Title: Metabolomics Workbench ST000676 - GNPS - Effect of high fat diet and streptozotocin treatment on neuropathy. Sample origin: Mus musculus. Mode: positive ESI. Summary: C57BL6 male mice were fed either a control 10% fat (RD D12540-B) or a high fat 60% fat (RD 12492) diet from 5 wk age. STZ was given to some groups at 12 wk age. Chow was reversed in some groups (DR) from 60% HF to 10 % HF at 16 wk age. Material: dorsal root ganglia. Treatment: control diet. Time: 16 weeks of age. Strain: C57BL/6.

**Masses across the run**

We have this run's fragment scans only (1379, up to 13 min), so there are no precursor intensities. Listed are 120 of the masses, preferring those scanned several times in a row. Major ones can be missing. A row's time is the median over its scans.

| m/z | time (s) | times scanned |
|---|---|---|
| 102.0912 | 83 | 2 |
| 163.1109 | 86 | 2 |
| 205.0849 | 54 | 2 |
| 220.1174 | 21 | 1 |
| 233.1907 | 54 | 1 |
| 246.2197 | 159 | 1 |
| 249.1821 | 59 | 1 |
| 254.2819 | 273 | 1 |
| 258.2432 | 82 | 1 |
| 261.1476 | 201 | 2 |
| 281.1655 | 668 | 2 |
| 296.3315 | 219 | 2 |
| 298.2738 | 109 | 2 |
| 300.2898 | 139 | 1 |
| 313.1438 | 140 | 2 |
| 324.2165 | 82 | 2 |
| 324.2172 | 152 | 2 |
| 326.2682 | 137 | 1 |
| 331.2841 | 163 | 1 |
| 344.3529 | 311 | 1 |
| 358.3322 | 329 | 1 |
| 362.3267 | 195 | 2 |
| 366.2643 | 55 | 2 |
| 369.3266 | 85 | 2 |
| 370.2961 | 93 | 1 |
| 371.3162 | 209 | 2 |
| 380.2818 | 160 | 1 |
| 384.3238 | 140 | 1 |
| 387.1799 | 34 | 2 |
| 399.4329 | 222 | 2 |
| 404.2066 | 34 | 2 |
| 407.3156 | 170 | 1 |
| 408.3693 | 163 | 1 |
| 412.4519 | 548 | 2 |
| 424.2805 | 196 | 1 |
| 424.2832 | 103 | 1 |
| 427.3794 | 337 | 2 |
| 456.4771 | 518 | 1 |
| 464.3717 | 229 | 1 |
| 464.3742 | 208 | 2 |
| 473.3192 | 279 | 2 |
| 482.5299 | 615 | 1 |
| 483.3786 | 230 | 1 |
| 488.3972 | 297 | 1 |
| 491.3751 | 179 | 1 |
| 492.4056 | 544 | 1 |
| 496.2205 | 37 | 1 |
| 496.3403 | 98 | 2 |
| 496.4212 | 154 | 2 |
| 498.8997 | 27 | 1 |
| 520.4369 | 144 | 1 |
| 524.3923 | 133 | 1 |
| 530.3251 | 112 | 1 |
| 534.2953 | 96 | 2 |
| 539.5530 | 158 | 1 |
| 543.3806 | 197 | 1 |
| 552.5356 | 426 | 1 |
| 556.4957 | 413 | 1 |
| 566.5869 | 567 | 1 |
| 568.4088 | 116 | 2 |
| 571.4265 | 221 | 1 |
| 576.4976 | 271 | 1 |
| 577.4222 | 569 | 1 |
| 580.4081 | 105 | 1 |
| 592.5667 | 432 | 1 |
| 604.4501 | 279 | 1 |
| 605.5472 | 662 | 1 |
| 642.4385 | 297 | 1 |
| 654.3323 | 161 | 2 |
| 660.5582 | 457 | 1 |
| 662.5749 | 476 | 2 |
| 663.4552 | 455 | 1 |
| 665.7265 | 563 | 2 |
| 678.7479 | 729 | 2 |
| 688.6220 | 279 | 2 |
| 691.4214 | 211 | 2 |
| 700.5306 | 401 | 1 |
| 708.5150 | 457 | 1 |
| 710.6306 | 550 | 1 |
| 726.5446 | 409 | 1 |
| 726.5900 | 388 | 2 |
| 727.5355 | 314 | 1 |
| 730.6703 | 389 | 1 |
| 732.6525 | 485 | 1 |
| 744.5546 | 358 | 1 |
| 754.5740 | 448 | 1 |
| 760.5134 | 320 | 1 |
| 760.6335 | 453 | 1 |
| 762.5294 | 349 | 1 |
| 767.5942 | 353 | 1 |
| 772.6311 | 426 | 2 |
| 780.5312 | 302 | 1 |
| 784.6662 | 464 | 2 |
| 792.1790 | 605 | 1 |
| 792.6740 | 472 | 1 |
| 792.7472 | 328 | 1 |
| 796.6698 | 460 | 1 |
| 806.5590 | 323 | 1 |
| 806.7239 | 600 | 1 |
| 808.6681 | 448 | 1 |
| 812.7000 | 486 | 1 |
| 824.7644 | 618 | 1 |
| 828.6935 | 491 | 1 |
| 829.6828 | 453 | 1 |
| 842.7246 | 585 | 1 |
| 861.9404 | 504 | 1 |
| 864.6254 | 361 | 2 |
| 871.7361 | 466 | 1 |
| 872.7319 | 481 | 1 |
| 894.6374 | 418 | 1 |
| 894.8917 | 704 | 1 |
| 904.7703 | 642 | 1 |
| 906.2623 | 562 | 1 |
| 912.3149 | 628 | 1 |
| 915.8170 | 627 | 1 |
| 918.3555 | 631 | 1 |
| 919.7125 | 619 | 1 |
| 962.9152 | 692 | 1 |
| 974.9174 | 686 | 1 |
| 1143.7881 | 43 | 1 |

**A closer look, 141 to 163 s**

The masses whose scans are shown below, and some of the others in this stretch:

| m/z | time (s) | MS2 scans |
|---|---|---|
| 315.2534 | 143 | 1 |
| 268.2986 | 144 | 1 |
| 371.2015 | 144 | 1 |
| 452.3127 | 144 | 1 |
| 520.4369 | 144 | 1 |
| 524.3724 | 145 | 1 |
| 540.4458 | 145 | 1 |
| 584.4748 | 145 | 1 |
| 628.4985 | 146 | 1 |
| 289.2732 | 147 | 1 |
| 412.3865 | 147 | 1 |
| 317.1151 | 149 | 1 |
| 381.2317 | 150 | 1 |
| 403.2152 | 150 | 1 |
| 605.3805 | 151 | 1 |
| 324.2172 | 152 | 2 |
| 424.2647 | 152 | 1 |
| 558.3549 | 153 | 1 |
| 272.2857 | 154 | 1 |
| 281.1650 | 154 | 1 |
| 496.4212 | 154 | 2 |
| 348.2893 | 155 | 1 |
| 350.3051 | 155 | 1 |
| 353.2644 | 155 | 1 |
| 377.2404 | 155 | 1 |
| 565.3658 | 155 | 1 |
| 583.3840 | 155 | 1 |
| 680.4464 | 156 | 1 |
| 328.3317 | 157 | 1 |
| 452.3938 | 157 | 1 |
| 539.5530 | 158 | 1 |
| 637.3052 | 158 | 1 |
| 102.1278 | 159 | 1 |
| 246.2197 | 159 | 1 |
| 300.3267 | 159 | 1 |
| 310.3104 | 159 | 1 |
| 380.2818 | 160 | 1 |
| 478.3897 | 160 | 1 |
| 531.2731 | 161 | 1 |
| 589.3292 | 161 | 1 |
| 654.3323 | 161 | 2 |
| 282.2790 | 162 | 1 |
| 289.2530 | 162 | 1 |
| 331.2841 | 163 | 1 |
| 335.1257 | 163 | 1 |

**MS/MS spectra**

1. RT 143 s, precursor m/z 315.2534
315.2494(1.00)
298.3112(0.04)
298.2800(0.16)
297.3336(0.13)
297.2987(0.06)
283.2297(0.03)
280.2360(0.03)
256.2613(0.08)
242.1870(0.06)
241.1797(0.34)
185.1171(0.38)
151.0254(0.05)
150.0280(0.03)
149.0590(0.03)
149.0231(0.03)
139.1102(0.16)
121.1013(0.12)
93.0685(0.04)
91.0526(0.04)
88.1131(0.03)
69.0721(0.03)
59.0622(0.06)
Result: Tentatively Dibutyl sebacate, CCCCOC(=O)CCCCCCCCC(=O)OCCCC or a related isomer (C18H34O4, [M+H]+). Estimated probability 0.60.
Annotated peaks:
121.1013 C9H13+
185.1171 C10H17O3+
241.1797 C14H25O3+ loss of C4H10O
315.2494 C18H35O4+ (precursor)
Structure candidates for C18H34O4 [M+H]+, most likely first:
Dibutyl sebacate, CCCCOC(=O)CCCCCCCCC(=O)OCCCC 0.45
bis(2-methylpropyl) decanedioate, CC(C)COC(=O)CCCCCCCCC(=O)OCC(C)C 0.03
something else 0.52

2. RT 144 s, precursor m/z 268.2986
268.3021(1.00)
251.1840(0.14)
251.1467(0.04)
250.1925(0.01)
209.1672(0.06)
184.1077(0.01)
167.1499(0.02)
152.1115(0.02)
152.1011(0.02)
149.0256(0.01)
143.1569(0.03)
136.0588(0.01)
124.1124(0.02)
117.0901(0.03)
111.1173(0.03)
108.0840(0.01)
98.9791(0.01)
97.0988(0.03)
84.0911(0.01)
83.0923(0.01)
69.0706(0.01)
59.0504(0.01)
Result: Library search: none. Formula: undetermined. Small ions: 111.1173 C8H15+.

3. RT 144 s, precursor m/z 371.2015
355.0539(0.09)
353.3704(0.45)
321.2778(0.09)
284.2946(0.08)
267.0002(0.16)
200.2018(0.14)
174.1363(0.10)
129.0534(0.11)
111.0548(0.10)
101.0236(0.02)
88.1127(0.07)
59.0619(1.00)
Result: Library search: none. Formula: undetermined. Small ions: 111.0548 C5H7N2O+, 88.1127 C5H14N+.

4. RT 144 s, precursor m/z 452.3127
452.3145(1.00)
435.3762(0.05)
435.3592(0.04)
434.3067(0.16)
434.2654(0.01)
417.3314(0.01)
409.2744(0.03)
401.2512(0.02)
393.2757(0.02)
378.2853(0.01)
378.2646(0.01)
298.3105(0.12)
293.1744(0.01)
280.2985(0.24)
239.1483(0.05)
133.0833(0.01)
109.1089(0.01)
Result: Best ion formula, uncertain: C22H47NO6P+. A better scan would help confirm this. Estimated probability 0.77.
Annotated peaks:
280.2985 C19H38N+
298.3105 C19H40NO+
393.2757 C20H42O5P+ loss of C2H5NO
452.3145 C22H47NO6P+ (precursor)

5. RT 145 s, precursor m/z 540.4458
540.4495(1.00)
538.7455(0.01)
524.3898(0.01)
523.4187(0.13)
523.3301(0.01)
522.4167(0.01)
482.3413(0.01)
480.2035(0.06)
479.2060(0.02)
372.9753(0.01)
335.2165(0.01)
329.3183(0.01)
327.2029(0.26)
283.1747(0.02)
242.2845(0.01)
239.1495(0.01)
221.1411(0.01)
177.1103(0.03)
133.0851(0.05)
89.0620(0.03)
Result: Likely formula C28H58O8 ([M+NH4]+, ion C28H62NO8+). Estimated probability 0.85.
Annotated peaks:
242.2845 C16H36N+
283.1747 C12H27O7+
327.2029 C14H31O8+
523.4187 C28H59O8+ loss of NH3
540.4495 C28H62NO8+ (precursor)
Structure candidates for C28H58O8 [M+NH4]+, most likely first:
CCCCCCCCCCCCCCOCCOCCOCCOCCOCCOCCOCCO 0.26
CCCCCCCCCCCCC(C)OCCOCCOCCOCCOCCOCCOCCO (in silico) 0.06
something else 0.68

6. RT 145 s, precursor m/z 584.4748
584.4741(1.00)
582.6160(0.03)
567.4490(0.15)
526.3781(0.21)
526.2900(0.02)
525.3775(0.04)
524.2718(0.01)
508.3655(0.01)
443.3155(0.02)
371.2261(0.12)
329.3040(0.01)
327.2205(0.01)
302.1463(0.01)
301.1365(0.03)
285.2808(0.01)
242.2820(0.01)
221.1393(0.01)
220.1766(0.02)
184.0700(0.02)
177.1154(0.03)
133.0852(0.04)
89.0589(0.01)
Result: Composition C30H66NO9+; not identified further.

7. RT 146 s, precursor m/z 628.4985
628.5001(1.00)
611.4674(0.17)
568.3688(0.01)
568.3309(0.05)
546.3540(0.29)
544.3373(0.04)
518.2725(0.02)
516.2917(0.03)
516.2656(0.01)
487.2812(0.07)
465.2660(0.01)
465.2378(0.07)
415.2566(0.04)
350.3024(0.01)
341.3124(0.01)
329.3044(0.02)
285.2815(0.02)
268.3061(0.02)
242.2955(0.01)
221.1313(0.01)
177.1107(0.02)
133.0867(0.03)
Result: Best ion formula, uncertain: C32H70NO10+. A better scan would help confirm this.

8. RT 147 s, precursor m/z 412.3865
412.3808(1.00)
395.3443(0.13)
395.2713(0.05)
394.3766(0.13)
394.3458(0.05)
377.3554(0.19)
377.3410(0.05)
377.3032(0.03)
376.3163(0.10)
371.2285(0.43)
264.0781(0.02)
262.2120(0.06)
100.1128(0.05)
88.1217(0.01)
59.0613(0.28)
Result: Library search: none. Formula: undetermined. Small ions: 100.1128 C6H14N+, 59.0613 C2H7N2+.

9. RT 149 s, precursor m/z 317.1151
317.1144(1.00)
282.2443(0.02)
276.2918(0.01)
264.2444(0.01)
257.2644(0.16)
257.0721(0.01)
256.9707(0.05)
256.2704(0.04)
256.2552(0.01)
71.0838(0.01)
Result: Best ion formula, uncertain: C16H22KO4+. This ion alone may not settle the call.

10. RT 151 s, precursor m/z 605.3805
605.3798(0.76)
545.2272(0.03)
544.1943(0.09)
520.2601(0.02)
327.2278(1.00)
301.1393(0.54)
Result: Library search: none. Candidate ion formulas, none certain: C33H53N2O8+ 0.10.

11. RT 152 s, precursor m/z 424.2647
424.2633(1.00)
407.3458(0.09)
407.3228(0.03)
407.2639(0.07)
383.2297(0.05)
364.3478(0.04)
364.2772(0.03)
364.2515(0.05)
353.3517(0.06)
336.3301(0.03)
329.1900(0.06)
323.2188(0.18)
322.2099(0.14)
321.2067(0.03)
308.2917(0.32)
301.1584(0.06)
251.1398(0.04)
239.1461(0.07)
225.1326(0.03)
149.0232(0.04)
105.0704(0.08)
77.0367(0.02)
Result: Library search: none. Formula: undetermined. Small ions: 105.0704 C8H9+.

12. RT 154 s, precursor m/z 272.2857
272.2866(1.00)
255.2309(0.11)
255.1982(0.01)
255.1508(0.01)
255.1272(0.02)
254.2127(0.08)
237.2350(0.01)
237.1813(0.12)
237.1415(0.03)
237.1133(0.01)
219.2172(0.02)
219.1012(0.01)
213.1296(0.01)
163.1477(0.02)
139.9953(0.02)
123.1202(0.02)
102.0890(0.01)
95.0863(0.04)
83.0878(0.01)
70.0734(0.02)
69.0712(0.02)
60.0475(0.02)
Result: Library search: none. Formula: undetermined.

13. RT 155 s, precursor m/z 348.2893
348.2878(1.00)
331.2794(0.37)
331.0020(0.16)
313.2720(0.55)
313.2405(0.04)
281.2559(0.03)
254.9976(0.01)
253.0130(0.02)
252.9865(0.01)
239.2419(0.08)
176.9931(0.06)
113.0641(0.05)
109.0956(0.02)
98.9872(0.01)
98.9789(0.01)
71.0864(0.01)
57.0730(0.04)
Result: Best ion formula, uncertain: C20H39NNaO2+. This ion alone may not settle the call.

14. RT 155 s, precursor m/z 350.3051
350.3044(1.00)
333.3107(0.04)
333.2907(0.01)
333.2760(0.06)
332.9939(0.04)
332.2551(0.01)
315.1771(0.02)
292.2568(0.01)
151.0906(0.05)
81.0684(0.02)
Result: Best ion formula, uncertain: C22H40NO2+. A better scan would help confirm this.

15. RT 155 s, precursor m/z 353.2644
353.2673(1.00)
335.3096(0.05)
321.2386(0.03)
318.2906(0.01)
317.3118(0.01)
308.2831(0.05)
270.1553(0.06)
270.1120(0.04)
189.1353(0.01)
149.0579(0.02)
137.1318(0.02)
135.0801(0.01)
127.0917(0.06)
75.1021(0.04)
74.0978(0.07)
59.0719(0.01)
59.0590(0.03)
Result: Best ion formula, uncertain: C19H38NaO4+. This ion alone may not settle the call.

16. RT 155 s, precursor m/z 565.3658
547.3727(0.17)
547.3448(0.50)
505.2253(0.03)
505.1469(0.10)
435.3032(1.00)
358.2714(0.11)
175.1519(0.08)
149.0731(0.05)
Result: Likely formula C31H52N2O5S ([M+H]+, ion C31H53N2O5S+). A better scan would help confirm this. Estimated probability 0.83.
Annotated peaks:
149.0731 C5H13N2OS+
175.1519 C10H23S+
435.3032 C25H43N2O2S+

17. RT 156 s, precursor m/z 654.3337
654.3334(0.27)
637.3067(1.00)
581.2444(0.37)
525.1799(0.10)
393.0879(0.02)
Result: Tentatively CC(C)(C)c1ccc(OP2(=O)OCC3(CO2)COP(=O)(Oc2ccc(C(C)(C)C)cc2C(C)(C)C)OC3)c(C(C)(C)C)c1 (C33H50O8P2, [M+NH4]+). Estimated probability 0.63.
Annotated peaks:
525.1799 C25H35O8P2+
581.2444 C29H43O8P2+ loss of C4H11N
637.3067 C33H51O8P2+ loss of NH3
654.3334 C33H54NO8P2+ (precursor)
Structure candidates for C33H50O8P2 [M+NH4]+, most likely first:
CC(C)(C)c1ccc(OP2(=O)OCC3(CO2)COP(=O)(Oc2ccc(C(C)(C)C)cc2C(C)(C)C)OC3)c(C(C)(C)C)c1 0.63
something else 0.37

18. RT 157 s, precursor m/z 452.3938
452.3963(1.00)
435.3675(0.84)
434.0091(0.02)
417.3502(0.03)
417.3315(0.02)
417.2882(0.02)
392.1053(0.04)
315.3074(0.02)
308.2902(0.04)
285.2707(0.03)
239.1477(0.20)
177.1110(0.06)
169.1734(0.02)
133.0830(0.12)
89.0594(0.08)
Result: Tentatively CCCCCCCCCCCCCCOCCOCCOCCOCCOCCO or a related isomer (C24H50O6, [M+NH4]+). A better scan would help confirm this. Estimated probability 0.58.
Annotated peaks:
239.1477 C10H23O6+
435.3675 C24H51O6+ loss of NH3
452.3963 C24H54NO6+ (precursor)

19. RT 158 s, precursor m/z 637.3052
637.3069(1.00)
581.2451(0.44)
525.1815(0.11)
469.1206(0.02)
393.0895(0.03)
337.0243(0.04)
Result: Appears at about the same time as scan 17, and together they fit one molecule, C33H50O8P2, as [M+NH4]+ there and [M+H]+ here. So this ion is probably C33H51O8P2+.
Annotated peaks:
525.1815 C25H35O8P2+
581.2451 C29H43O8P2+ loss of C4H8
637.3069 C33H51O8P2+ (precursor)

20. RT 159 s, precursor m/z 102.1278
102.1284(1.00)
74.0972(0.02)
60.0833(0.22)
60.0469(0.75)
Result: Best ion formula, uncertain: C6H16N+.

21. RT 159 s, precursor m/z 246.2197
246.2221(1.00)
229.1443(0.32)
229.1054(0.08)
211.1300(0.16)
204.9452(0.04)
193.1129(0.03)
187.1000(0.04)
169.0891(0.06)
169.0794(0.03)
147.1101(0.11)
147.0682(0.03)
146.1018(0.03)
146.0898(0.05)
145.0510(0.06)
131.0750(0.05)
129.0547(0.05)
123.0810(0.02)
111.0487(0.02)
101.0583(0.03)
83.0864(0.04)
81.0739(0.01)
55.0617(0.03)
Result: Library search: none. Formula: undetermined. Small ions: 83.0864 C6H11+.

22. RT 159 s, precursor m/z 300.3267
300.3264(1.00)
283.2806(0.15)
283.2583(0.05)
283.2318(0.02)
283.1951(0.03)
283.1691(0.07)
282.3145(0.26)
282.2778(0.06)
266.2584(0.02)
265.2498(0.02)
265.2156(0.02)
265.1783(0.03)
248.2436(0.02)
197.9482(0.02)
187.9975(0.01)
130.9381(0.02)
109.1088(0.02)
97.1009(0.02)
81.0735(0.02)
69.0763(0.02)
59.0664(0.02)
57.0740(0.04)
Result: Likely formula C19H41NO ([M+H]+, ion C19H42NO+).

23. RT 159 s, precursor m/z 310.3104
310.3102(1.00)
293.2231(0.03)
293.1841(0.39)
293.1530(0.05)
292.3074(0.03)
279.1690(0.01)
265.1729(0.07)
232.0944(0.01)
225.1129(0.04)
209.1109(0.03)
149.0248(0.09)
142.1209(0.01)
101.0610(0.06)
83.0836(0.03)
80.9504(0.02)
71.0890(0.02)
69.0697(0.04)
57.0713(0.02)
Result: Best ion formula, uncertain: C20H40NO+. The call may need more than this one scan.

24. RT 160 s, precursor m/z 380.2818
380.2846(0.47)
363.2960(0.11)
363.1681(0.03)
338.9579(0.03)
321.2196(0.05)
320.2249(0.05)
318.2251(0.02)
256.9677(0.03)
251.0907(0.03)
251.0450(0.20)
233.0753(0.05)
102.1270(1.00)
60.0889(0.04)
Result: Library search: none. Candidate ion formulas, none certain: C22H38NO4+ 0.09. Small ions: 102.1270 C6H16N+.

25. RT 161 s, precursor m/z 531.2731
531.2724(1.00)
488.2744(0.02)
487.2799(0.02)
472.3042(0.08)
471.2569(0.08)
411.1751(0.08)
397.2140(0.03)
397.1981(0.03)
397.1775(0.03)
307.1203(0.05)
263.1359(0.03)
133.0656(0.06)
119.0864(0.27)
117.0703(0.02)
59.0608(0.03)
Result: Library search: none. Formula: undetermined. Small ions: 117.0703 C9H9+, 59.0608 C2H7N2+.

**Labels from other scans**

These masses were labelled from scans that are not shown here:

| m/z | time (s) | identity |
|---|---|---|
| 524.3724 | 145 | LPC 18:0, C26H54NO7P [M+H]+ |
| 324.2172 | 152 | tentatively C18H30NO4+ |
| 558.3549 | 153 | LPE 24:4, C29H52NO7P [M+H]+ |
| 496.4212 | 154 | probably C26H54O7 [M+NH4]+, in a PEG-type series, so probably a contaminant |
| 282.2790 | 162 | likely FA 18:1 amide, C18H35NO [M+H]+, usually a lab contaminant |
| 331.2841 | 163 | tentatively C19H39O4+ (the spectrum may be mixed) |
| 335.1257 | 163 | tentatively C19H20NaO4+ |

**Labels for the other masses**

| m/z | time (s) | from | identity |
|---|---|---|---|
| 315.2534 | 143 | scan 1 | tentatively Dibutyl sebacate or an isomer, C18H34O4 [M+H]+, usually a lab contaminant |
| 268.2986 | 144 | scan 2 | unassigned |
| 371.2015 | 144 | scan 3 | unassigned |
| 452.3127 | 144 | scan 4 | tentatively C22H47NO6P+ |
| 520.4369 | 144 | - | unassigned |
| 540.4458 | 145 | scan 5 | probably C28H58O8 [M+NH4]+, in a PEG-type series, so probably a contaminant |
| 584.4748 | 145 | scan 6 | probably C30H66NO9+, in a PEG-type series, so probably a contaminant |
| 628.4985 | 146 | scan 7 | tentatively C32H70NO10+, in a PEG-type series, so probably a contaminant |
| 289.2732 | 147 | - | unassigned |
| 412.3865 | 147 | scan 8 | unassigned |
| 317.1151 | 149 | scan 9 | tentatively C16H22KO4+ |
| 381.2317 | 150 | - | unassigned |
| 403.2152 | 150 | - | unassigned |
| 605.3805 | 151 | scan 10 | unassigned |
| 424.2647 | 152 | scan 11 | unassigned |
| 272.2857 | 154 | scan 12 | unassigned |
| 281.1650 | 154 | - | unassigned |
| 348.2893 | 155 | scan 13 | tentatively C20H39NNaO2+ |
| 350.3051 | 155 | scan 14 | tentatively C22H40NO2+ |
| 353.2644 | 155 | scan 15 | tentatively C19H38NaO4+ |
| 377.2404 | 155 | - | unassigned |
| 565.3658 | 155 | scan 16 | probably C31H52N2O5S [M+H]+ |
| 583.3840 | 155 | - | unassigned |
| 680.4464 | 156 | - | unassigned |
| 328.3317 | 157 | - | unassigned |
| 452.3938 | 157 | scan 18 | tentatively CCCCCCCCCCCCCCOCCOCCOCCOCCOCCO or an isomer, C24H50O6 [M+NH4]+, usually a lab contaminant |
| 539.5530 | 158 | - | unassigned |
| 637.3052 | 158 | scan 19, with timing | probably [M+H]+ of the molecule that gives 654.3323 (C33H50O8P2), usually a lab contaminant |
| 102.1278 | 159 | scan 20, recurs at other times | tentatively C6H16N+ (perhaps background, or a peak's tail) |
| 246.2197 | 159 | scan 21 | unassigned |
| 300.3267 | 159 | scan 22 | probably C19H41NO [M+H]+ |
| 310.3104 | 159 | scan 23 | tentatively C20H40NO+ |
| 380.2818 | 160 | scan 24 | unassigned |
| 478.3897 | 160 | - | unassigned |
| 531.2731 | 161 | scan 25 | unassigned |
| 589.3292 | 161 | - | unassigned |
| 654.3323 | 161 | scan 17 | tentatively CC(C)(C)c1ccc(OP2(=O)OCC3(CO2)COP(=O)(Oc2ccc(C(C)(C)C)cc2C(C)(C)C)OC3)c(C(C)(C)C)c1, C33H50O8P2 [M+NH4]+, usually a lab contaminant |
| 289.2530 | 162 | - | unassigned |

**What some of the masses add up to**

- At 161 s, 2 masses probably come from one molecule, tentatively CC(C)(C)c1ccc(OP2(=O)OCC3(CO2)COP(=O)(Oc2ccc(C(C)(C)C)cc2C(C)(C)C)OC3)c(C(C)(C)C)c1 (C33H50O8P2), usually a lab contaminant: 654.3323 [M+NH4]+ and 637.3052 [M+H]+.